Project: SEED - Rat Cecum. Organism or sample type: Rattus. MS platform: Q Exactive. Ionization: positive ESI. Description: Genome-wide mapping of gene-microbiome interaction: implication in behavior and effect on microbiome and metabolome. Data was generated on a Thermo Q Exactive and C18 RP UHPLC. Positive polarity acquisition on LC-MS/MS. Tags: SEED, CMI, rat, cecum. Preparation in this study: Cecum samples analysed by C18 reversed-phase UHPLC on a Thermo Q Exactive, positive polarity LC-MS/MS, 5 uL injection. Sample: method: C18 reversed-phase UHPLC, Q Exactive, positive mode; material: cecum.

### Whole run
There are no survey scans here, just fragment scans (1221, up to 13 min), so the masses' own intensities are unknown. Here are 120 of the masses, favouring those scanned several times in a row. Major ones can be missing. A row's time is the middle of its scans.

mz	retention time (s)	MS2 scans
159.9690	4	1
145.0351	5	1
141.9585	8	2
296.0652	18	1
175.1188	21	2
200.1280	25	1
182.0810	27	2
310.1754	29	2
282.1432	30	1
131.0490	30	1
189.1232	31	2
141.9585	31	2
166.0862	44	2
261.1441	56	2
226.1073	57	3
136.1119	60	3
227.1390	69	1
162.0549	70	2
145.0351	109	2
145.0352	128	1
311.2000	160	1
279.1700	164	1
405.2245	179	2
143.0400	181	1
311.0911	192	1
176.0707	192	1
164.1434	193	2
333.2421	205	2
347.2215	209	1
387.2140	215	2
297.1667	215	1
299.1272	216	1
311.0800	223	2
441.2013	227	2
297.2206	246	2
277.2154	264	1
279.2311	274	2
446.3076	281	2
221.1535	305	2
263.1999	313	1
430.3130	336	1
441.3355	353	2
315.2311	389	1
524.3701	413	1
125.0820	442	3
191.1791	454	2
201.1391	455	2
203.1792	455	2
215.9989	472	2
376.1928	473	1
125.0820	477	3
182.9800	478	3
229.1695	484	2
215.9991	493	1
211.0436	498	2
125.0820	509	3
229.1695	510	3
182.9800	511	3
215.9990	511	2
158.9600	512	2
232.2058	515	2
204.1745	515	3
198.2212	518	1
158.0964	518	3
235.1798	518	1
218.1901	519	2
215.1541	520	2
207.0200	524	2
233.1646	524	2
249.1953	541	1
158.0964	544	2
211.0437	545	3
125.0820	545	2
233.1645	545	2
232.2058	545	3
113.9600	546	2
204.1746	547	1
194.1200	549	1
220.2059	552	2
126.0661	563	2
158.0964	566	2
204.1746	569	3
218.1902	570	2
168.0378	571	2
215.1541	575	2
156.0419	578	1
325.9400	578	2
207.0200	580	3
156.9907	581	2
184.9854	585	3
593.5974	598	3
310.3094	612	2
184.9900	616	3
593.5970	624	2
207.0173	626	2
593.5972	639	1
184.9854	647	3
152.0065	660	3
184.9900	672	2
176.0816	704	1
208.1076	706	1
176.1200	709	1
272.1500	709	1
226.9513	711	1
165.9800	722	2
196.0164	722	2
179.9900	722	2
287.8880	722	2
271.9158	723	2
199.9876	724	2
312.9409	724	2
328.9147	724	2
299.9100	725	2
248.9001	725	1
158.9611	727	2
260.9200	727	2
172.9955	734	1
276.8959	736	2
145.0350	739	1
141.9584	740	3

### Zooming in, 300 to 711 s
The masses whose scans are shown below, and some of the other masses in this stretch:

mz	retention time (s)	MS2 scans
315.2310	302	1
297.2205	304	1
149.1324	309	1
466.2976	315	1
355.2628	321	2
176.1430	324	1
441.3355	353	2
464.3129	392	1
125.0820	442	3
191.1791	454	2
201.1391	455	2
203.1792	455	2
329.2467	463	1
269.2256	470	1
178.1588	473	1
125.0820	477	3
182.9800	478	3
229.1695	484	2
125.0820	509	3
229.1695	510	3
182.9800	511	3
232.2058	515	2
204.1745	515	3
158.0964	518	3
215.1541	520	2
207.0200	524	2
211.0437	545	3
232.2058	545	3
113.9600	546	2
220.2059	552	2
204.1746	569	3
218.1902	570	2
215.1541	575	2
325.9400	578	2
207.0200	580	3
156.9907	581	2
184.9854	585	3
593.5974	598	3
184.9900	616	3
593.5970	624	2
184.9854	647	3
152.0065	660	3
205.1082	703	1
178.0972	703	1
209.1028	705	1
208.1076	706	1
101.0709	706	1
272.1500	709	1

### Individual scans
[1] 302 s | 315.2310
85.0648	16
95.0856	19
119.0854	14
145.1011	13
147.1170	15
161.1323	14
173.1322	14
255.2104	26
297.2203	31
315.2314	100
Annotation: Composition C21H31O2+; not identified further. Likely class: Steroids and steroid derivatives.
Peak formulas, by exact mass:
315.2314 precursor
297.2203 C21H29O+ (loss of H2O)
255.2104 C19H27+ (loss of C2H4O2)
173.1322 C13H17+
161.1323 C12H17+
147.1170 C11H15+
145.1011 C11H13+
119.0854 C9H11+
95.0856 C7H11+
85.0648 C5H9O+
Structure candidates, most likely first:
0.37 5beta-pregn-11-ene-3,20-dione, CC(=O)C1CCC2C3CCC4CC(=O)CCC4(C)C3C=CC12C as [M+H]+
0.04 5beta-dihydrodeoxycorticosterone, CC12CCC(=O)CC1CCC1C2CCC2(C)C(C(=O)CO)CCC12 as [M+H-H2O]+
0.59 none of these

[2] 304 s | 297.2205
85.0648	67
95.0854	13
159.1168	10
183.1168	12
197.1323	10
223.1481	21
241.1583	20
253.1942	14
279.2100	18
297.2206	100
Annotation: Composition C21H29O+; not identified further. Likely class: Steroids and steroid derivatives.
Peak formulas, by exact mass:
297.2206 precursor
279.2100 C21H27+ (loss of H2O)
253.1942 C19H25+ (loss of C2H4O)
241.1583 C17H21O+ (loss of C4H8)
223.1481 C17H19+ (loss of C4H10O)
197.1323 C15H17+
183.1168 C14H15+
159.1168 C12H15+
95.0854 C7H11+
85.0648 C5H9O+

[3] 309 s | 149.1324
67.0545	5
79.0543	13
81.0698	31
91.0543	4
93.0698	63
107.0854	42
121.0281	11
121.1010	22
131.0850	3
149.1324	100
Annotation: Composition C11H17+; not identified further.
Peak formulas, by exact mass:
149.1324 precursor
121.1010 C9H13+ (loss of C2H4)
107.0854 C8H11+ (loss of C3H6)
93.0698 C7H9+ (loss of C4H8)
91.0543 C7H7+ (loss of C4H10)
81.0698 C6H9+ (loss of C5H8)
79.0543 C6H7+ (loss of C5H10)
67.0545 C5H7+ (loss of C6H10)

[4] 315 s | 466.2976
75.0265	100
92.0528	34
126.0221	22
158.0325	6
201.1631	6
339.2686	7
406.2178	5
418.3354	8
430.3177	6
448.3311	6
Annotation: Tentative composition C26H44NO4S+.
Peak formulas, by exact mass:
339.2686 C24H35O+
201.1631 C15H21+
126.0221 C2H8NO3S+
92.0528 C3H10NS+
75.0265 C3H7S+

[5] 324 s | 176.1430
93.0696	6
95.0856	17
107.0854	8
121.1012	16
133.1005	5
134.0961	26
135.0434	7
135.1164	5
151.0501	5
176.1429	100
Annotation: Composition C12H18N+; not identified further.
Peak formulas, by exact mass:
176.1429 precursor
135.1164 C10H15+ (loss of C2H3N)
134.0961 C9H12N+ (loss of C3H6)
133.1005 C10H13+ (loss of C2H5N)
121.1012 C9H13+ (loss of C3H5N)
107.0854 C8H11+ (loss of C4H7N)
95.0856 C7H11+ (loss of C5H7N)
93.0696 C7H9+ (loss of C5H9N)

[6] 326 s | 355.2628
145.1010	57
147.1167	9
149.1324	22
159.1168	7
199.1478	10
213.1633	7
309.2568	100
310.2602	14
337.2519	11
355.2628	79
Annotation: Composition C24H35O2+; not identified further.
Peak formulas, by exact mass:
355.2628 precursor
337.2519 C24H33O+ (loss of H2O)
309.2568 C23H33+ (loss of CH2O2)
213.1633 C16H21+
199.1478 C15H19+
159.1168 C12H15+
149.1324 C11H17+
147.1167 C11H15+
145.1010 C11H13+

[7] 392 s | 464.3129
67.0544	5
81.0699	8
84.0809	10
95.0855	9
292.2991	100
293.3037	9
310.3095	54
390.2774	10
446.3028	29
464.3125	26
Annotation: Ion C23H47NO6P+, likely [M+H]+ of C23H46NO6P; structure open. Likely class: Glycerophospholipids.
Peak formulas, by exact mass:
464.3125 precursor
446.3028 C23H45NO5P+ (loss of H2O)
390.2774 C20H41NO4P+ (loss of C3H6O2)
310.3095 C20H40NO+
292.2991 C20H38N+
95.0855 C7H11+
84.0809 C5H10N+
81.0699 C6H9+
67.0544 C5H7+
Structure candidates for C23H46NO6P [M+H]+, most likely first:
0.13 CCCCCC=CCC=CCCCCCCCCNCCOP(=O)(O)OCC(O)CO (in silico)
0.87 none of these

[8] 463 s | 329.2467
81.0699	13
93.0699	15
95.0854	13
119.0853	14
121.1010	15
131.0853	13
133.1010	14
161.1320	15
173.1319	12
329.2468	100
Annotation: Level 3: related to the [M+H-H2O]+ ion of Androsterone, CC12CCC3C(CCC4CC(O)CCC43C)C1CCC2=O, with +C3H4O (+56.0262 Da). That gives C22H33O2+. The formula is firmer than the structure.
Peak formulas, by exact mass:
329.2468 precursor
173.1319 C13H17+
161.1320 C12H17+
133.1010 C10H13+
131.0853 C10H11+
121.1010 C9H13+
119.0853 C9H11+
95.0854 C7H11+
93.0699 C7H9+
81.0699 C6H9+

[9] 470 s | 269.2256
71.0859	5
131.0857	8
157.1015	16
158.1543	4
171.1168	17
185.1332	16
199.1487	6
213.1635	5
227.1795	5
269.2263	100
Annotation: Composition C20H29+; not identified further.
Peak formulas, by exact mass:
269.2263 precursor
227.1795 C17H23+ (loss of C3H6)
213.1635 C16H21+ (loss of C4H8)
199.1487 C15H19+ (loss of C5H10)
185.1332 C14H17+ (loss of C6H12)
171.1168 C13H15+ (loss of C7H14)
157.1015 C12H13+
131.0857 C10H11+
71.0859 C5H11+

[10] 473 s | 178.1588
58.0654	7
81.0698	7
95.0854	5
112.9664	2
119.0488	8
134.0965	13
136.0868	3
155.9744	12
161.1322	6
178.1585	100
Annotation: Composition C12H20N+; not identified further.
Peak formulas, by exact mass:
178.1585 precursor
161.1322 C12H17+ (loss of NH3)
134.0965 C9H12N+ (loss of C3H8)
95.0854 C7H11+ (loss of C5H9N)
81.0698 C6H9+ (loss of C6H11N)
58.0654 C3H8N+

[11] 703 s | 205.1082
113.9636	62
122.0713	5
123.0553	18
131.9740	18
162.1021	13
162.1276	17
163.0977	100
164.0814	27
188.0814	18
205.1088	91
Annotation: Composition C10H13N4O+; not identified further. This ion alone may not settle the call.
Peak formulas, by exact mass:
205.1088 precursor
188.0814 C10H10N3O+ (loss of NH3)
164.0814 C8H10N3O+ (loss of C2H3N)
163.0977 C8H11N4+ (loss of C2H2O)
162.1021 C9H12N3+ (loss of HNCO)
123.0553 C6H7N2O+ (loss of C4H6N2)
122.0713 C6H8N3+ (loss of C4H5NO)

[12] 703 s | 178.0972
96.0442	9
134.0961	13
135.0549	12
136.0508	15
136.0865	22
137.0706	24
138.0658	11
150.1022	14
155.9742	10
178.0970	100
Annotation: Composition C9H12N3O+; not identified further.
Peak formulas, by exact mass:
178.0970 precursor
150.1022 C8H12N3+ (loss of CO)
138.0658 C6H8N3O+ (loss of C3H4)
137.0706 C7H9N2O+ (loss of C2H3N)
136.0865 C7H10N3+ (loss of C2H2O)
136.0508 C6H6N3O+ (loss of C3H6)
135.0549 C7H7N2O+ (loss of C2H5N)
96.0442 C5H6NO+ (loss of C4H6N2)

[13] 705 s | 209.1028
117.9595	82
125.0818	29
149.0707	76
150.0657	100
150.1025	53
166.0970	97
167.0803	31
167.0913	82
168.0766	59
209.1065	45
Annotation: Composition C9H13N4O2+; not identified further.
Peak formulas, by exact mass:
168.0766 C7H10N3O2+ (loss of C2H3N)
166.0970 C8H12N3O+ (loss of HNCO)
150.1025 C8H12N3+ (loss of CHNO2)
150.0657 C7H8N3O+ (loss of C2H5NO)
149.0707 C8H9N2O+ (loss of CH4N2O)
125.0818 C5H9N4+ (loss of C4H4O2)

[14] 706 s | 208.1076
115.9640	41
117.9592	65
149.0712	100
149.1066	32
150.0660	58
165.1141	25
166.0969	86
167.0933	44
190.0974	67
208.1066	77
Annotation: Tentative composition C10H14N3O2+.
Peak formulas, by exact mass:
208.1066 precursor
190.0974 C10H12N3O+ (loss of H2O)
167.0933 C9H13NO2+•
166.0969 C8H12N3O+ (loss of C2H2O)
150.0660 C7H8N3O+ (loss of C3H6O)
149.1066 C9H13N2+ (loss of CHNO2)
149.0712 C8H9N2O+ (loss of C2H5NO)
Structure candidates for C10H13N3O2 [M+H]+, most likely first:
0.10 N-(3-acetamido-5-aminophenyl)acetamide, CC(=O)Nc1cc(N)cc(NC(C)=O)c1
0.05 N-(3-acetamido-4-aminophenyl)acetamide, CC(=O)Nc1ccc(N)c(NC(C)=O)c1
0.03 N-(4-acetamido-3-aminophenyl)acetamide, CC(=O)Nc1ccc(NC(C)=O)c(N)c1
0.82 none of these

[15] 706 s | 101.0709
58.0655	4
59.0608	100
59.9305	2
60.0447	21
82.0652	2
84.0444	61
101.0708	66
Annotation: Ion C4H9N2O+, likely [M+H]+ of C4H8N2O; structure open. Likely class: Carboxylic acids and derivatives.
Peak formulas, by exact mass:
101.0708 precursor
84.0444 C4H6NO+ (loss of NH3)
60.0447 C2H6NO+ (loss of C2H3N)
59.0608 C2H7N2+ (loss of C2H2O)
58.0655 C3H8N+ (loss of HNCO)

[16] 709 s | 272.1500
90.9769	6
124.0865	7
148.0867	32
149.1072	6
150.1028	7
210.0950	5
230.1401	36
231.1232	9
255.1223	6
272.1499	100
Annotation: Composition C14H18N5O+; not identified further. This ion alone may not settle the call.
Peak formulas, by exact mass:
272.1499 precursor
231.1232 C12H15N4O+ (loss of C2H3N)
230.1401 C12H16N5+ (loss of C2H2O)
150.1028 C8H12N3+
149.1072 C9H13N2+
148.0867 C8H10N3+
124.0865 C6H10N3+

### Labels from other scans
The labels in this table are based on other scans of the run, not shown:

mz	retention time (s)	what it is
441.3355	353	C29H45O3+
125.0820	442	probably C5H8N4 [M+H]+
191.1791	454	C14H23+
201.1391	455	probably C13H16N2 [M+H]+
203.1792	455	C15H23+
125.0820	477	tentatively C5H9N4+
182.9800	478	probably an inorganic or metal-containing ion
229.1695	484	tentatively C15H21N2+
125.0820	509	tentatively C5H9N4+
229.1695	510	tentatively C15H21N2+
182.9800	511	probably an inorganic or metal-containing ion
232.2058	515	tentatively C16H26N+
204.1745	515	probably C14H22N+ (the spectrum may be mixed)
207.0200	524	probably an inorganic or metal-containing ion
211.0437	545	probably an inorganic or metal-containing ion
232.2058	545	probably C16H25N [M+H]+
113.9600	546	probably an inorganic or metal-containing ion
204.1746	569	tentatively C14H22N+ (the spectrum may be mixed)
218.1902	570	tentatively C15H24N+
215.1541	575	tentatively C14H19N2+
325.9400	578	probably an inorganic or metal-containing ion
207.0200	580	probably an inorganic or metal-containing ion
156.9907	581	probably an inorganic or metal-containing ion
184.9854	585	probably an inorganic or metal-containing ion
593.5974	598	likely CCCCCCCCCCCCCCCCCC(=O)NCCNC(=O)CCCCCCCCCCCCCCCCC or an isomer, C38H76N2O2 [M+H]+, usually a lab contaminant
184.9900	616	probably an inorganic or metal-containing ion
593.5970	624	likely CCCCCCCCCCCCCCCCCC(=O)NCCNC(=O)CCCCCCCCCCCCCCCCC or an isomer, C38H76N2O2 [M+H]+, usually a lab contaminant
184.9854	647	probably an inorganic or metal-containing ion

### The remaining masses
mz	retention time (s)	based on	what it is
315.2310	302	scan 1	C21H31O2+
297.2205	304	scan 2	C21H29O+
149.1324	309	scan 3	C11H17+
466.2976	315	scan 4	tentatively C26H44NO4S+
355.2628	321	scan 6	C24H35O2+
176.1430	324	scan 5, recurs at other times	C12H18N+ (perhaps background, or a peak's tail)
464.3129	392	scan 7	probably C23H46NO6P [M+H]+
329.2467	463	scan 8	C22H33O2+
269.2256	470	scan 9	C20H29+
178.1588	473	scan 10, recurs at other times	C12H20N+ (perhaps background, or a peak's tail)
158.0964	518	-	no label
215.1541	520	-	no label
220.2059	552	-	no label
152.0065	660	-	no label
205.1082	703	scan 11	probably C10H13N4O+
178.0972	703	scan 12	C9H12N3O+
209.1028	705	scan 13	C9H13N4O2+
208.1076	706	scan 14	tentatively C10H14N3O2+
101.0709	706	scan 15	probably C4H8N2O [M+H]+
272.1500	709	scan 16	probably C14H18N5O+